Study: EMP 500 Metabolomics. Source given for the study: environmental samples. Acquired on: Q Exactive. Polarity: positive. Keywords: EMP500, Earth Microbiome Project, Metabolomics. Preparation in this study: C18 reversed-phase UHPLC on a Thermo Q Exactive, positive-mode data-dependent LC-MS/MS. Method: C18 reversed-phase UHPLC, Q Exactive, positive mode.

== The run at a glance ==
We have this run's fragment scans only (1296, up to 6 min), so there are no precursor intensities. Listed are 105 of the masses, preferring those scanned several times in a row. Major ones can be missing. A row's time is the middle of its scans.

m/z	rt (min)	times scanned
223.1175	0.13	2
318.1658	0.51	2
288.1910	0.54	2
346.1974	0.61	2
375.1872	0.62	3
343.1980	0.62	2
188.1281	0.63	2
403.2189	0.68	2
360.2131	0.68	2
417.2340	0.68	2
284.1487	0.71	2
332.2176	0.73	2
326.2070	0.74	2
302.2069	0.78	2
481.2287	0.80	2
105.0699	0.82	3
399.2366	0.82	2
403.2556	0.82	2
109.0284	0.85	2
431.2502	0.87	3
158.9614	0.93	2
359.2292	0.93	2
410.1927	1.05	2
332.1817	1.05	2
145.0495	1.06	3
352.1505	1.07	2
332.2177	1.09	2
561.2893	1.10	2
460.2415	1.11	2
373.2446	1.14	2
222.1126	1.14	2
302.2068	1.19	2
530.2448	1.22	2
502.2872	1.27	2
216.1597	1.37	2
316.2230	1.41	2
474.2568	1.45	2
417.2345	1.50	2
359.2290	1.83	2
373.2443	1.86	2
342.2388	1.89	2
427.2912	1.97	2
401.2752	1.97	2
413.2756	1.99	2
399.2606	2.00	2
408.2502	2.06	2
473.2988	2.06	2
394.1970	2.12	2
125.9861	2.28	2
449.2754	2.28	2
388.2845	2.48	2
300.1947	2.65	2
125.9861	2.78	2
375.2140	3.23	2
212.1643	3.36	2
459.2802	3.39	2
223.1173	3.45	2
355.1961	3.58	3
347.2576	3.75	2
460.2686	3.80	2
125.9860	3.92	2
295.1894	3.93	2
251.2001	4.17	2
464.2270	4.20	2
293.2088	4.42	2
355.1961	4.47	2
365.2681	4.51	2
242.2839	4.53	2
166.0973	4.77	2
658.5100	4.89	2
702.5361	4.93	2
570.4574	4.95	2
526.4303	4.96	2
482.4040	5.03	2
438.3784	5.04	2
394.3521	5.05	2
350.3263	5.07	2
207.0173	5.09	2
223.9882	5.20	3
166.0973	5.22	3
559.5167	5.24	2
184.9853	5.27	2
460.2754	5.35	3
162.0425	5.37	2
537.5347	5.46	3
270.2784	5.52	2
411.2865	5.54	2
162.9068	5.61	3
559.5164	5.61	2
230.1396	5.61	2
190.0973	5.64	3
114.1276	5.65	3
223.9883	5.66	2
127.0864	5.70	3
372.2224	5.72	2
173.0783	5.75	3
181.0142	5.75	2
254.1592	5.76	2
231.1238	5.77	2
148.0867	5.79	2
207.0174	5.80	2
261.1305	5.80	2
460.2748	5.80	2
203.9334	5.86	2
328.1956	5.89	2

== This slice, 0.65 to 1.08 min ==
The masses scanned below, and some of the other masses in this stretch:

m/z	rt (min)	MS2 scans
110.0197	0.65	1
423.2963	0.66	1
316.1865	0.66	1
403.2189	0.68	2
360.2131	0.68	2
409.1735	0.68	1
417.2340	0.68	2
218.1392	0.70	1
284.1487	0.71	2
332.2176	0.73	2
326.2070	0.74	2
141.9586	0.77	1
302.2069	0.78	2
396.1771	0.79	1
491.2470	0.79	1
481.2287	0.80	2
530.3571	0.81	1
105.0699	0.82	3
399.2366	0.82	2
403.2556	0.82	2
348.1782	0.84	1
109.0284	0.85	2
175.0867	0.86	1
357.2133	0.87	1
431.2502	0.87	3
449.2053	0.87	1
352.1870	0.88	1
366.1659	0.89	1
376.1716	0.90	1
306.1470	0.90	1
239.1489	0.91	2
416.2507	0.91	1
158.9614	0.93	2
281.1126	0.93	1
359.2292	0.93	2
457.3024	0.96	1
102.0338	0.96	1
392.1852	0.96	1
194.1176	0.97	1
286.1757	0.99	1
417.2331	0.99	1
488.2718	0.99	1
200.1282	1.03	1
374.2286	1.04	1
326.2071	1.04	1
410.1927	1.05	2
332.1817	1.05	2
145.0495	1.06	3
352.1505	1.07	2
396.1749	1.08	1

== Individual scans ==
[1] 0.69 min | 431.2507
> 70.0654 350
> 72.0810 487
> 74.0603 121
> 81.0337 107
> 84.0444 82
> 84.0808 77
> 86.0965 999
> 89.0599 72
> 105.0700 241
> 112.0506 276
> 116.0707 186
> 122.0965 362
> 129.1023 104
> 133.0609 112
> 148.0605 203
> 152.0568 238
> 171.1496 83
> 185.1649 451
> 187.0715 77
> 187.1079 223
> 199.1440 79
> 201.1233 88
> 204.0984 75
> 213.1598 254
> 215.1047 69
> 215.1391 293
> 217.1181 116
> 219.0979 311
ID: C19H35N4O7+; most likely C19H34N4O7 as [M+H]+. No structure assigned.
Peaks:
- 70.0654 C4H8N+
- 72.0810 C4H10N+
- 74.0603 C3H8NO+
- 81.0337 C5H5O+
- 84.0444 C4H6NO+
- 84.0808 C5H10N+
- 86.0965 C5H12N+
- 89.0599 C4H9O2+
- 105.0700 C8H9+
- 112.0506 C4H6N3O+
- 116.0707 C5H10NO2+
- 122.0965 C8H12N+
- 129.1023 C6H13N2O+
- 133.0609 C4H9N2O3+
- 148.0605 C5H10NO4+
- 171.1496 C9H19N2O+
- 185.1649 C10H21N2O+
- 187.0715 C7H11N2O4+
- 187.1079 C8H15N2O3+
- 199.1440 C10H19N2O2+
- 201.1233 C9H17N2O3+
- 204.0984 C7H14N3O4+
- 213.1598 C11H21N2O2+
- 215.1391 C10H19N2O3+
- 217.1181 C9H17N2O4+
- 219.0979 C8H15N2O5+

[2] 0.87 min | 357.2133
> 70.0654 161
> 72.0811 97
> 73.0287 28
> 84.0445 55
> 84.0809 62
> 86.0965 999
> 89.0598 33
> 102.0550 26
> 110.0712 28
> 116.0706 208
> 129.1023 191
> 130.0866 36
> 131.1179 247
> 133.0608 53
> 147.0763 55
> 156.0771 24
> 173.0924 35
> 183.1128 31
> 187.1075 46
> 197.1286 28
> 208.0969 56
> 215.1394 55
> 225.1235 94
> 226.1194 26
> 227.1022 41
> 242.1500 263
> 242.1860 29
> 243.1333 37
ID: C16H29N4O5+; most likely C16H28N4O5 as [M+H]+. No structure assigned.
Candidates for C16H28N4O5 [M+H]+, with the chance of each:
- Ile-Gln-Pro, CCC(C)C(N)C(=O)NC(CCC(N)=O)C(=O)N1CCCC1C(=O)O (29%)
- Leu-Gln-Pro, CC(C)CC(N)C(=O)NC(CCC(N)=O)C(=O)N1CCCC1C(=O)O (6%)
- not listed (65%)
Peaks:
- 70.0654 C4H8N+
- 72.0811 C4H10N+
- 84.0445 C4H6NO+
- 84.0809 C5H10N+
- 86.0965 C5H12N+
- 116.0706 C5H10NO2+
- 129.1023 C6H13N2O+
- 131.1179 C6H15N2O+
- 133.0608 C4H9N2O3+
- 147.0763 C5H11N2O3+
- 187.1075 C8H15N2O3+ (loss of C8H14N2O2)
- 208.0969 C11H14NO3+ (loss of C5H15N3O2)
- 215.1394 C10H19N2O3+ (loss of C6H10N2O2)
- 225.1235 C11H17N2O3+ (loss of C5H12N2O2)
- 227.1022 C10H15N2O4+ (loss of C6H14N2O)
- 242.1500 C11H20N3O3+ (loss of C5H9NO2)

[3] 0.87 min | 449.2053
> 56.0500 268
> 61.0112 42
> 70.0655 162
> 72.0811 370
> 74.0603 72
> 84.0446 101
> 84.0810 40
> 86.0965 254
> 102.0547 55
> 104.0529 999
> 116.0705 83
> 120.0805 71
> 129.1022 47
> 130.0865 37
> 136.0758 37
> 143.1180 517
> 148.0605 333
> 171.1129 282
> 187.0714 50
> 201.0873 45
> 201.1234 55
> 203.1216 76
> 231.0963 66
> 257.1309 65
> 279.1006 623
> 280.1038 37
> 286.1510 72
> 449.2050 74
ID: Best ion formula, uncertain: C18H33N4O7S+. This spectrum alone may not be enough to confirm it.
Peaks:
- 56.0500 C3H6N+
- 61.0112 C2H5S+
- 70.0655 C4H8N+
- 72.0811 C4H10N+
- 74.0603 C3H8NO+
- 84.0446 C4H6NO+
- 86.0965 C5H12N+
- 102.0547 C4H8NO2+
- 104.0529 C4H10NS+
- 116.0705 C5H10NO2+
- 120.0805 C8H10N+
- 129.1022 C6H13N2O+
- 143.1180 C7H15N2O+
- 148.0605 C5H10NO4+
- 171.1129 C8H15N2O2+
- 187.0714 C7H11N2O4+
- 201.0873 C8H13N2O4+
- 201.1234 C9H17N2O3+
- 203.1216 C9H19N2OS+
- 257.1309 C12H21N2O2S+ (loss of C6H12N2O5)
- 279.1006 C10H19N2O5S+ (loss of C8H14N2O2)
- 449.2050 C18H33N4O7S+ precursor

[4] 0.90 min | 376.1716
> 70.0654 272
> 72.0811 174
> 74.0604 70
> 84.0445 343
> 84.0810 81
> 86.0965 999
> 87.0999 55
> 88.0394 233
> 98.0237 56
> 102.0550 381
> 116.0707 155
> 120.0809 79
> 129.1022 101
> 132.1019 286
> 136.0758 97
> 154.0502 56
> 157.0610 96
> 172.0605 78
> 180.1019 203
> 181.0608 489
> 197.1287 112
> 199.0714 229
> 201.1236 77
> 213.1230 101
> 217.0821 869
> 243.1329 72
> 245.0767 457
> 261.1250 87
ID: C15H26N3O8+; most likely C15H25N3O8 as [M+H]+. No structure assigned.
Candidates for C15H25N3O8 [M+H]+, with the chance of each:
- Asp-Glu-Leu, CC(C)CC(NC(=O)C(CCC(=O)O)NC(=O)C(N)CC(=O)O)C(=O)O (10%)
- Asp-Glu-Ile, CCC(C)C(NC(=O)C(CCC(=O)O)NC(=O)C(N)CC(=O)O)C(=O)O (7%)
- Glu-Asp-Ile, CCC(C)C(NC(=O)C(CC(=O)O)NC(=O)C(N)CCC(=O)O)C(=O)O (4%)
- not listed (79%)
Peaks:
- 70.0654 C4H8N+
- 72.0811 C4H10N+
- 74.0604 C3H8NO+
- 84.0445 C4H6NO+
- 84.0810 C5H10N+
- 86.0965 C5H12N+
- 88.0394 C3H6NO2+
- 98.0237 C4H4NO2+
- 102.0550 C4H8NO2+
- 116.0707 C5H10NO2+
- 120.0809 C8H10N+
- 129.1022 C6H13N2O+
- 132.1019 C6H14NO2+
- 136.0758 C8H10NO+
- 154.0502 C7H8NO3+
- 157.0610 C6H9N2O3+
- 172.0605 C7H10NO4+
- 180.1019 C10H14NO2+ (loss of C5H12N2O6)
- 181.0608 C8H9N2O3+ (loss of C7H17NO5)
- 197.1287 C10H17N2O2+ (loss of C5H9NO6)
- 199.0714 C8H11N2O4+ (loss of C7H15NO4)
- 201.1236 C9H17N2O3+ (loss of C6H9NO5)
- 213.1230 C10H17N2O3+ (loss of C5H9NO5)
- 217.0821 C8H13N2O5+ (loss of C7H13NO3)
- 243.1329 C11H19N2O4+ (loss of C4H7NO4)
- 245.0767 C9H13N2O6+ (loss of C6H13NO2)

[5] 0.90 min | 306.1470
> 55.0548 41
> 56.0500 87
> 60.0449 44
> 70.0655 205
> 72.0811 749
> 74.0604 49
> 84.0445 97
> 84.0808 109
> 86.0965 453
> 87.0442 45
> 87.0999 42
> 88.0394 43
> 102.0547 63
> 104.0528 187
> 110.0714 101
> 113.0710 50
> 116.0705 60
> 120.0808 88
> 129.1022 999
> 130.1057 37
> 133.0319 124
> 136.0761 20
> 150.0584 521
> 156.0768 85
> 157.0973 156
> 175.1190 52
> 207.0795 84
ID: C12H24N3O4S+; most likely C12H23N3O4S as [M+H]+. No structure assigned.
Candidates for C12H23N3O4S [M+H]+, with the chance of each:
- Val-Gly-Met, CSCCC(NC(=O)CNC(=O)C(N)C(C)C)C(=O)O (23%)
- Gly-Val-Met, CSCCC(NC(=O)C(NC(=O)CN)C(C)C)C(=O)O (10%)
- not listed (67%)
Peaks:
- 55.0548 C4H7+
- 56.0500 C3H6N+
- 60.0449 C2H6NO+
- 70.0655 C4H8N+
- 72.0811 C4H10N+
- 74.0604 C3H8NO+
- 84.0445 C4H6NO+
- 84.0808 C5H10N+
- 86.0965 C5H12N+
- 87.0442 C4H7O2+
- 88.0394 C3H6NO2+
- 102.0547 C4H8NO2+
- 104.0528 C4H10NS+
- 110.0714 C5H8N3+ (loss of C7H16O4S)
- 113.0710 C5H9N2O+ (loss of C7H15NO3S)
- 116.0705 C5H10NO2+ (loss of C7H14N2O2S)
- 120.0808 C8H10N+
- 129.1022 C6H13N2O+ (loss of C6H11NO3S)
- 133.0319 C5H9O2S+ (loss of C7H15N3O2)
- 150.0584 C5H12NO2S+ (loss of C7H12N2O2)
- 156.0768 C6H10N3O2+ (loss of C6H14O2S)
- 157.0973 C7H13N2O2+ (loss of C5H11NO2S)
- 207.0795 C7H15N2O3S+ (loss of C5H9NO)

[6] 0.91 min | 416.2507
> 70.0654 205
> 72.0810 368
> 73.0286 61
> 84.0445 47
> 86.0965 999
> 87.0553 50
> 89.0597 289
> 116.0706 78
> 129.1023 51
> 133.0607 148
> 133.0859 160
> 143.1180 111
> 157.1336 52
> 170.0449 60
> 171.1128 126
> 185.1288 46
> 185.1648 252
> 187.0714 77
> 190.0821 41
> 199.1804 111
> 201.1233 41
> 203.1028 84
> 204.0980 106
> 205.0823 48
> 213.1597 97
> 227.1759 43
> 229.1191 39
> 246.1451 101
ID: C18H34N5O6+; most likely C18H33N5O6 as [M+H]+. No structure assigned. Likely class: Polypeptides.
Peaks:
- 70.0654 C4H8N+
- 72.0810 C4H10N+
- 73.0286 C3H5O2+
- 84.0445 C4H6NO+
- 86.0965 C5H12N+
- 87.0553 C3H7N2O+
- 89.0597 C4H9O2+
- 116.0706 C5H10NO2+
- 129.1023 C6H13N2O+
- 133.0607 C4H9N2O3+
- 133.0859 C6H13O3+
- 143.1180 C7H15N2O+
- 157.1336 C8H17N2O+
- 170.0449 C7H8NO4+
- 171.1128 C8H15N2O2+
- 185.1288 C9H17N2O2+
- 185.1648 C10H21N2O+
- 187.0714 C7H11N2O4+
- 190.0821 C6H12N3O4+
- 199.1804 C11H23N2O+
- 201.1233 C9H17N2O3+
- 203.1028 C8H15N2O4+
- 204.0980 C7H14N3O4+
- 205.0823 C7H13N2O5+
- 213.1597 C11H21N2O2+
- 227.1759 C12H23N2O2+ (loss of C6H11N3O4)
- 246.1451 C10H20N3O4+ (loss of C8H14N2O2)

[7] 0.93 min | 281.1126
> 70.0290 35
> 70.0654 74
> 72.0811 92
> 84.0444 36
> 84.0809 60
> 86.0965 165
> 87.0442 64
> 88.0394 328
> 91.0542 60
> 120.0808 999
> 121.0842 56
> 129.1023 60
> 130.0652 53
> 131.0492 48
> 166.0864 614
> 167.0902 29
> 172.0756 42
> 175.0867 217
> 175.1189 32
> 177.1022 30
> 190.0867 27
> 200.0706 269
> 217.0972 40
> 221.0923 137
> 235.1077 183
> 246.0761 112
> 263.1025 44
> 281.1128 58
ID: [M+H]+ of Asp-Phe (C13H16N2O5); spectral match. NC(CC(=O)O)C(O)=NC(Cc1ccccc1)C(=O)O Isomers are not excluded.
Peaks:
- 70.0290 C3H4NO+
- 88.0394 C3H6NO2+ (loss of C10H11NO3)
- 91.0542 C7H7+ benzyl/tropylium
- 120.0808 C8H10N+ phenylalanine immonium
- 130.0652 C9H8N+ (loss of C4H9NO5)
- 131.0492 C9H7O+ (loss of C4H10N2O4)
- 166.0864 C9H12NO2+ (loss of C4H5NO3)
- 172.0756 C11H10NO+ (loss of C2H7NO4)
- 175.0867 C10H11N2O+ (loss of C3H6O4)
- 190.0867 C11H12NO2+ (loss of C2H5NO3)
- 200.0706 C12H10NO2+
- 217.0972 C12H13N2O2+ (loss of CH2O2 + H2O)
- 221.0923 C11H13N2O3+ (*C(N)C(O)=NC(Cc1ccccc1)C(=O)O)
- 235.1077 C12H15N2O3+ (loss of CH2O2)
- 246.0761 C13H12NO4+ (loss of H2O + NH3)
- 263.1025 C13H15N2O4+ (loss of H2O)
- 281.1128 C13H17N2O5+ precursor

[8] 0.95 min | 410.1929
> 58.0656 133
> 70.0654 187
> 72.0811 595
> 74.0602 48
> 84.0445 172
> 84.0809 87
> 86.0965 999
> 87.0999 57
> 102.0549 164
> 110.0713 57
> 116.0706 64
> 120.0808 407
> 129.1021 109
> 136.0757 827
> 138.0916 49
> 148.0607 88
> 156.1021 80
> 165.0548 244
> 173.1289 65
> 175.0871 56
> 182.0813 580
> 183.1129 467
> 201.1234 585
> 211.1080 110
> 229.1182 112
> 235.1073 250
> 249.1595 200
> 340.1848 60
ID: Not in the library, but it fragments like Glu-Val-Phe (CC(C)C(NC(=O)C(N)CCC(=O)O)C(=O)NC(Cc1ccccc1)C(=O)O) offset by +15.9949 = +O. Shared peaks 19, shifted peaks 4. Formula C19H27N3O7, [M+H]+. Likely change: an extra oxygen (hydroxylated or oxidized form). Treat the relationship as a lead only.
Peaks:
- 70.0654 C4H8N+
- 72.0811 C4H10N+
- 74.0602 C3H8NO+
- 84.0445 C4H6NO+
- 84.0809 C5H10N+
- 86.0965 C5H12N+
- 102.0549 C4H8NO2+
- 110.0713 C5H8N3+
- 116.0706 C5H10NO2+
- 120.0808 C8H10N+
- 129.1021 C6H13N2O+
- 136.0757 C8H10NO+
- 138.0916 C8H12NO+
- 156.1021 C8H14NO2+
- 165.0548 C9H9O3+
- 182.0813 C9H12NO3+
- 183.1129 C9H15N2O2+
- 201.1234 C9H17N2O3+
- 211.1080 C10H15N2O3+ (loss of C9H13NO4)
- 229.1182 C10H17N2O4+ (loss of C9H11NO3)

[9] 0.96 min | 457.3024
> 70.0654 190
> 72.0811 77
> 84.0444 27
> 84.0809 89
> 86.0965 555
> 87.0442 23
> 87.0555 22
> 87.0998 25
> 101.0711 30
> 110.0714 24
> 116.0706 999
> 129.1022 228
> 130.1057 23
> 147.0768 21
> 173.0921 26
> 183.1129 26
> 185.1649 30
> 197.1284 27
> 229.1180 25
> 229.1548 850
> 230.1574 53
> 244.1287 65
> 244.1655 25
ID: Ion formula C22H41N4O6+; adduct and structure open. Likely class: Carboxylic acids and derivatives.
Peaks:
- 70.0654 C4H8N+
- 72.0811 C4H10N+
- 84.0809 C5H10N+
- 86.0965 C5H12N+
- 116.0706 C5H10NO2+
- 129.1022 C6H13N2O+
- 229.1548 C11H21N2O3+
- 244.1287 C10H18N3O4+

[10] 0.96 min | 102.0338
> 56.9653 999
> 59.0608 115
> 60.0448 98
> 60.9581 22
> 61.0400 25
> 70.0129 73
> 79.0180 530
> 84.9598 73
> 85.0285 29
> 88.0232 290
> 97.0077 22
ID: No annotation.

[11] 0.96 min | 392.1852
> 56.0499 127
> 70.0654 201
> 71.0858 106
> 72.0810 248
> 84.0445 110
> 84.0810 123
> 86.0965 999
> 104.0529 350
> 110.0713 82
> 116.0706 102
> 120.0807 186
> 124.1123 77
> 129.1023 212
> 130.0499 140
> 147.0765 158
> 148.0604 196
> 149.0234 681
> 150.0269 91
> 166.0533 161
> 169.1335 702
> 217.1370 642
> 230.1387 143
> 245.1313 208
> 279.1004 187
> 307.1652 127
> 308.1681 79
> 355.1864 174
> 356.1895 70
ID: [M+H]+ of C16H29N3O6S; a weak lead is Leu-Met-Glu, CSCCC(NC(=O)C(N)CC(C)C)C(=O)NC(CCC(=O)O)C(=O)O or something close to it.
Candidates for C16H29N3O6S [M+H]+, with the chance of each:
- Leu-Met-Glu, CSCCC(NC(=O)C(N)CC(C)C)C(=O)NC(CCC(=O)O)C(=O)O (14%)
- not listed (86%)
Peaks:
- 56.0499 C3H6N+
- 70.0654 C4H8N+
- 71.0858 C5H11+
- 72.0810 C4H10N+
- 84.0445 C4H6NO+
- 84.0810 C5H10N+
- 86.0965 C5H12N+
- 104.0529 C4H10NS+
- 110.0713 C5H8N3+
- 116.0706 C5H10NO2+
- 120.0807 C8H10N+
- 124.1123 C8H14N+
- 129.1023 C6H13N2O+
- 130.0499 C5H8NO3+
- 147.0765 C5H11N2O3+
- 148.0604 C5H10NO4+
- 149.0234 C8H5O3+
- 166.0533 C5H12NO3S+
- 169.1335 C9H17N2O+
- 217.1370 C10H21N2OS+ (loss of C6H9NO5)
- 230.1387 C11H20NO4+ (loss of C5H10N2O2S)
- 245.1313 C11H21N2O2S+ (loss of C5H9NO4)
- 279.1004 C10H19N2O5S+ (loss of C6H11NO)
- 307.1652 C16H23N2O4+

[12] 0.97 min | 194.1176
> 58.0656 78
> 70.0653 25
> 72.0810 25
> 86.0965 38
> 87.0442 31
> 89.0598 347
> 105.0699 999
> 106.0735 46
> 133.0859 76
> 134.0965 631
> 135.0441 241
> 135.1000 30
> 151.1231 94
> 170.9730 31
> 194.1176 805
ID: C11H16NO2+; most likely C11H15NO2 as [M+H]+. No structure assigned.
Candidates for C11H15NO2 [M+H]+, with the chance of each:
- 3-(2-phenylethylamino)propanoic acid, O=C(O)CCNCCc1ccccc1 (34%)
- not listed (66%)
Peaks:
- 58.0656 C3H8N+ (loss of C8H8O2)
- 105.0699 C8H9+ (loss of C3H7NO2)
- 134.0965 C9H12N+ (loss of C2H4O2)
- 135.0441 C8H7O2+ (loss of C3H9N)
- 194.1176 C11H16NO2+ precursor

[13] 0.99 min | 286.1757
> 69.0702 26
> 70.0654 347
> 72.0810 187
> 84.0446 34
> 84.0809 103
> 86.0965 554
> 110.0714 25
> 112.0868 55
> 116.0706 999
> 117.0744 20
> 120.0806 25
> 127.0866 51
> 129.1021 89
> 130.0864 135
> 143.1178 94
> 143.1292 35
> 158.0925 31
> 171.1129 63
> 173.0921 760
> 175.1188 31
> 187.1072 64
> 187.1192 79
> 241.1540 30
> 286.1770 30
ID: Tentative formulas, best first: C13H24N3O4+, score 0.54. The first would be C13H23N3O4 as [M+H]+. Under C13H24N3O4+: fragments: 187.1072 C8H15N2O3+, 173.0921 C7H13N2O3+, 171.1129 C8H15N2O2+, 143.1178 C7H15N2O+, 130.0864 C6H12NO2+, 129.1021 C6H13N2O+, 127.0866 C6H11N2O+, 116.0706 C5H10NO2+, 112.0868 C5H10N3+, 86.0965 C5H12N+, 84.0809 C5H10N+, 72.0810 C4H10N+, 70.0654 C4H8N+.

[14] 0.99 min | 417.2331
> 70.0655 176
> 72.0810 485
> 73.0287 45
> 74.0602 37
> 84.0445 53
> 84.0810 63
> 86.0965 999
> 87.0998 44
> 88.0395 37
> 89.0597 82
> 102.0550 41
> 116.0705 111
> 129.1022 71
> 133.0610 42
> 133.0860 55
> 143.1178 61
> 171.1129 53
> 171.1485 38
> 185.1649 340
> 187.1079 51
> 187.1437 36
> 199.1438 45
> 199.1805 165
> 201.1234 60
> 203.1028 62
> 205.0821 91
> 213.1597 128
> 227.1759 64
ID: C18H33N4O7+; most likely C18H32N4O7 as [M+H]+. No structure assigned.
Peaks:
- 70.0655 C4H8N+
- 72.0810 C4H10N+
- 73.0287 C3H5O2+
- 84.0445 C4H6NO+
- 84.0810 C5H10N+
- 86.0965 C5H12N+
- 89.0597 C4H9O2+
- 102.0550 C4H8NO2+
- 116.0705 C5H10NO2+
- 129.1022 C6H13N2O+
- 133.0610 C4H9N2O3+
- 133.0860 C6H13O3+
- 143.1178 C7H15N2O+
- 171.1129 C8H15N2O2+
- 185.1649 C10H21N2O+
- 187.1079 C8H15N2O3+
- 199.1438 C10H19N2O2+
- 199.1805 C11H23N2O+
- 201.1234 C9H17N2O3+
- 203.1028 C8H15N2O4+
- 205.0821 C7H13N2O5+
- 213.1597 C11H21N2O2+
- 227.1759 C12H23N2O2+ (loss of C6H10N2O5)

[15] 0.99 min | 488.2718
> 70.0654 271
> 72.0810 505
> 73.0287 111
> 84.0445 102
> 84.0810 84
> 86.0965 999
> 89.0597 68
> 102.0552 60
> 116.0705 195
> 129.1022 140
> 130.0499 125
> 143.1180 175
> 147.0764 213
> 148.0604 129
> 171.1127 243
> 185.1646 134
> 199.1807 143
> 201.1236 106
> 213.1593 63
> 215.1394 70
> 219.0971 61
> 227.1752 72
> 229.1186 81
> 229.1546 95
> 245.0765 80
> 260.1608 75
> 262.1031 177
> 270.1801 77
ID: By mass alone: 171.1127 C8H15N2O2+, 148.0604 C5H10NO4+, 147.0764 C5H11N2O3+, 143.1180 C7H15N2O+, 130.0499 C5H8NO3+, 129.1022 C6H13N2O+, 116.0705 C5H10NO2+, 102.0552 C4H8NO2+, 89.0597 C4H9O2+, 86.0965 C5H12N+, 84.0810 C5H10N+, 84.0445 C4H6NO+, 73.0287 C3H5O2+, 72.0810 C4H10N+, 70.0654 C4H8N+. Possible markers: 86.0965 (leucine or isoleucine immonium), 70.0654 (proline immonium). Tentative formulas, best first: C21H38N5O8+, score 0.09.

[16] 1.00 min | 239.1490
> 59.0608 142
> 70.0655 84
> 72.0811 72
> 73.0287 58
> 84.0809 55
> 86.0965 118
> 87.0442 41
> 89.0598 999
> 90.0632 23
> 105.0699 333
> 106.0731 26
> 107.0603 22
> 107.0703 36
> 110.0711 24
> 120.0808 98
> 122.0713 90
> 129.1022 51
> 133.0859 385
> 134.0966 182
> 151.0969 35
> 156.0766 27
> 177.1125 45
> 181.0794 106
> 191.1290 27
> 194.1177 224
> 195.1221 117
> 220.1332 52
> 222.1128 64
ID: By mass alone: 134.0966 C9H12N+, 133.0859 C6H13O3+, 129.1022 C6H13N2O+, 122.0713 C6H8N3+, 120.0808 C8H10N+, 89.0598 C4H9O2+, 86.0965 C5H12N+, 84.0809 C5H10N+, 72.0811 C4H10N+, 70.0655 C4H8N+, 59.0608 C2H7N2+. Possible markers: 133.0859 (polyethylene glycol unit), 89.0598 (polyethylene glycol unit).

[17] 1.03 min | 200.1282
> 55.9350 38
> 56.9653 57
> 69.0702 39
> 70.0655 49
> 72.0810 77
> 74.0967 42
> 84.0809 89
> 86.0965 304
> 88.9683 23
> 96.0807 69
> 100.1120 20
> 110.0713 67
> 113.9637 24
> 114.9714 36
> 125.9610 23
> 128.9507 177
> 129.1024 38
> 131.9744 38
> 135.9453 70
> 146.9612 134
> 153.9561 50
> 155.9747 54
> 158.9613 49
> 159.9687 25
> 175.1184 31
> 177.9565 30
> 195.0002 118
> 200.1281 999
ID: Best ion formula, uncertain: C10H18NO3+. This ion alone may not settle the call.

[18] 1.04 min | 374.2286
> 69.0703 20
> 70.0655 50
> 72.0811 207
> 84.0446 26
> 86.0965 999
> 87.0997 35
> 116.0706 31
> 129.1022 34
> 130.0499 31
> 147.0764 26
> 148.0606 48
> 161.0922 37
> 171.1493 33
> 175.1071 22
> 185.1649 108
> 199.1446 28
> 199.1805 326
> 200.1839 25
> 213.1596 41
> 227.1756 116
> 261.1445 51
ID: [M+H]+ of C17H31N3O6; a weak lead is Ile-Ile-Glu, CCC(C)C(N)C(=O)NC(C(=O)NC(CCC(=O)O)C(=O)O)C(C)CC or something close to it.
Candidates for C17H31N3O6 [M+H]+, with the chance of each:
- Ile-Ile-Glu, CCC(C)C(N)C(=O)NC(C(=O)NC(CCC(=O)O)C(=O)O)C(C)CC (16%)
- Leu-Leu-Glu, CC(C)CC(N)C(=O)NC(CC(C)C)C(=O)NC(CCC(=O)O)C(=O)O (10%)
- Ile-Leu-Glu, CCC(C)C(N)C(=O)NC(CC(C)C)C(=O)NC(CCC(=O)O)C(=O)O (7%)
- Leu-Ile-Glu, CCC(C)C(NC(=O)C(N)CC(C)C)C(=O)NC(CCC(=O)O)C(=O)O (5%)
- not listed (62%)
Peaks:
- 70.0655 C4H8N+
- 72.0811 C4H10N+
- 86.0965 C5H12N+
- 148.0606 C5H10NO4+
- 185.1649 C10H21N2O+ (loss of C7H11NO5)
- 199.1805 C11H23N2O+ (loss of C6H9NO5)
- 213.1596 C11H21N2O2+ (loss of C6H11NO4)
- 227.1756 C12H23N2O2+ (loss of C5H9NO4)
- 261.1445 C11H21N2O5+ (loss of C6H11NO)

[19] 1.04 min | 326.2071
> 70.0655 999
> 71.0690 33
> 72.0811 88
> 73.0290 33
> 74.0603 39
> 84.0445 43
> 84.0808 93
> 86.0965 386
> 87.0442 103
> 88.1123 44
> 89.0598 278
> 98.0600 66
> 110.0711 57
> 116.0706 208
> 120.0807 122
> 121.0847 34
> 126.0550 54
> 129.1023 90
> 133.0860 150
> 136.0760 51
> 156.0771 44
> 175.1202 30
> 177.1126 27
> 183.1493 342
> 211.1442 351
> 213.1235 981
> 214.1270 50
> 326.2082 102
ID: [M+H]+ of C16H27N3O4; a weak lead is Ile-Pro-Pro, CCC(C)C(N)C(=O)N1CCCC1C(=O)N1CCCC1C(=O)O or something close to it. Likely class: Polypeptides.
Peaks:
- 70.0655 C4H8N+
- 72.0811 C4H10N+
- 84.0445 C4H6NO+
- 84.0808 C5H10N+
- 86.0965 C5H12N+
- 87.0442 C4H7O2+
- 88.1123 C5H14N+
- 98.0600 C5H8NO+
- 110.0711 C5H8N3+
- 116.0706 C5H10NO2+
- 120.0807 C8H10N+
- 126.0550 C6H8NO2+
- 129.1023 C6H13N2O+ (loss of C10H15NO3)
- 136.0760 C8H10NO+ (loss of C8H18N2O3)
- 156.0771 C6H10N3O2+ (loss of C10H18O2)
- 183.1493 C10H19N2O+ (loss of C6H9NO3)
- 211.1442 C11H19N2O2+ (loss of C5H9NO2)
- 213.1235 C10H17N2O3+ (loss of C6H11NO)
- 326.2082 C16H28N3O4+ precursor

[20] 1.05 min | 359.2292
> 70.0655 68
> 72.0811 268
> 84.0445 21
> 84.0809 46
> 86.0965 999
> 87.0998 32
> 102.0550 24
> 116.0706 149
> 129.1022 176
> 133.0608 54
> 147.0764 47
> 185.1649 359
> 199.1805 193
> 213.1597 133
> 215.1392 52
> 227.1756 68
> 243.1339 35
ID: C16H31N4O5+; most likely C16H30N4O5 as [M+H]+. No structure assigned. Likely class: Polypeptides.
Peaks:
- 70.0655 C4H8N+
- 72.0811 C4H10N+
- 84.0809 C5H10N+
- 86.0965 C5H12N+
- 116.0706 C5H10NO2+
- 129.1022 C6H13N2O+
- 133.0608 C4H9N2O3+
- 147.0764 C5H11N2O3+
- 185.1649 C10H21N2O+ (loss of C6H10N2O4)
- 199.1805 C11H23N2O+ (loss of C5H8N2O4)
- 213.1597 C11H21N2O2+ (loss of C5H10N2O3)
- 215.1392 C10H19N2O3+ (loss of C6H12N2O2)
- 227.1756 C12H23N2O2+ (loss of C4H8N2O3)

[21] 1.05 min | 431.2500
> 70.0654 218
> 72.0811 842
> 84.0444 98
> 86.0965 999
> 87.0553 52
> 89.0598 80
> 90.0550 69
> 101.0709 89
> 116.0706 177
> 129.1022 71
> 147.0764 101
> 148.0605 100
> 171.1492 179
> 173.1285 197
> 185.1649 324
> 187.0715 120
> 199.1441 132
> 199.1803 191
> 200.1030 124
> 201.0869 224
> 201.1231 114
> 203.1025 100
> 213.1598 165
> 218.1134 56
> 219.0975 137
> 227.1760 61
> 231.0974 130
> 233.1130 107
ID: C19H35N4O7+; most likely C19H34N4O7 as [M+H]+. No structure assigned.
Peaks:
- 70.0654 C4H8N+
- 72.0811 C4H10N+
- 84.0444 C4H6NO+
- 86.0965 C5H12N+
- 87.0553 C3H7N2O+
- 89.0598 C4H9O2+
- 90.0550 C3H8NO2+
- 101.0709 C4H9N2O+
- 116.0706 C5H10NO2+
- 129.1022 C6H13N2O+
- 147.0764 C5H11N2O3+
- 148.0605 C5H10NO4+
- 171.1492 C9H19N2O+
- 173.1285 C8H17N2O2+
- 185.1649 C10H21N2O+
- 187.0715 C7H11N2O4+
- 199.1441 C10H19N2O2+
- 199.1803 C11H23N2O+
- 200.1030 C8H14N3O3+
- 201.0869 C8H13N2O4+
- 201.1231 C9H17N2O3+
- 203.1025 C8H15N2O4+
- 213.1598 C11H21N2O2+
- 218.1134 C8H16N3O4+
- 219.0975 C8H15N2O5+
- 227.1760 C12H23N2O2+
- 231.0974 C9H15N2O5+
- 233.1130 C9H17N2O5+ (loss of C10H18N2O2)

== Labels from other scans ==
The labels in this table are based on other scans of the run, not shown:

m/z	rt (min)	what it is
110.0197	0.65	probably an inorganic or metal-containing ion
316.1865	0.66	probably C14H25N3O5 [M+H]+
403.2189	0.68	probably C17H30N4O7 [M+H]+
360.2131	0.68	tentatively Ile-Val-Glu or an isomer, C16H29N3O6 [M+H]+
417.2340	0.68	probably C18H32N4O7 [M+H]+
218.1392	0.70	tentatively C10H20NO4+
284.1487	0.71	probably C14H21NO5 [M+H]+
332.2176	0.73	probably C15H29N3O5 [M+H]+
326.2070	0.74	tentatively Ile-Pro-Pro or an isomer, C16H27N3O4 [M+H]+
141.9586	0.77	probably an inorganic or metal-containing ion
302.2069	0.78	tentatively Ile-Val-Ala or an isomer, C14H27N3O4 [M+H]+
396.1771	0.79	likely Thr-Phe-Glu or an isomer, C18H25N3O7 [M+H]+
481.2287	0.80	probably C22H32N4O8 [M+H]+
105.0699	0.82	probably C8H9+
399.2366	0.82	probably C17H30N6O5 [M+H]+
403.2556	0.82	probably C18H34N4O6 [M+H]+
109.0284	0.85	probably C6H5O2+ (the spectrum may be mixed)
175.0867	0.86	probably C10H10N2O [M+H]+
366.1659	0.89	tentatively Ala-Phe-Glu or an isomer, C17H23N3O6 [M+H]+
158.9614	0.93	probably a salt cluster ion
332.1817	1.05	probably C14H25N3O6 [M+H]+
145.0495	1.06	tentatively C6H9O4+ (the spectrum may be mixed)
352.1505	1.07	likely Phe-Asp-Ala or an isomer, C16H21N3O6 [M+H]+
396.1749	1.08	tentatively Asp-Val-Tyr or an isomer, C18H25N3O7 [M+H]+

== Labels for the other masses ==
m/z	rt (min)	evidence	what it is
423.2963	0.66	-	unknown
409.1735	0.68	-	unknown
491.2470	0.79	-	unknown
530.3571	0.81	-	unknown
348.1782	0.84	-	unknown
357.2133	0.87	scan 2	probably C16H28N4O5 [M+H]+
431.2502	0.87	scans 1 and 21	probably C19H34N4O7 [M+H]+
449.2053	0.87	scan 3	tentatively C18H33N4O7S+
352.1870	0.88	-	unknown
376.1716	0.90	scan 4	probably C15H25N3O8 [M+H]+
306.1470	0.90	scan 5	probably C12H23N3O4S [M+H]+
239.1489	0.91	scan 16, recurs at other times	unknown (perhaps background, or a peak's tail)
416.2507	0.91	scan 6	probably C18H33N5O6 [M+H]+
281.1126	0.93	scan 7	putatively Asp-Phe, C13H16N2O5 [M+H]+
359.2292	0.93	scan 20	probably C16H30N4O5 [M+H]+
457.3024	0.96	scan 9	C22H41N4O6+
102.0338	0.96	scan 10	unknown
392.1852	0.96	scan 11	tentatively Leu-Met-Glu or an isomer, C16H29N3O6S [M+H]+
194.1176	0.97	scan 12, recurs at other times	probably C11H15NO2 [M+H]+ (perhaps background, or a peak's tail)
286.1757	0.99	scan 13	unknown
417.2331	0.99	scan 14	probably C18H32N4O7 [M+H]+
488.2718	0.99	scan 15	unknown
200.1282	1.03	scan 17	tentatively C10H18NO3+
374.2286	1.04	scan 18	tentatively Ile-Ile-Glu or an isomer, C17H31N3O6 [M+H]+
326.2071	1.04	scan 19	tentatively Ile-Pro-Pro or an isomer, C16H27N3O4 [M+H]+
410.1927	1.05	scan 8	probably C19H27N3O7 [M+H]+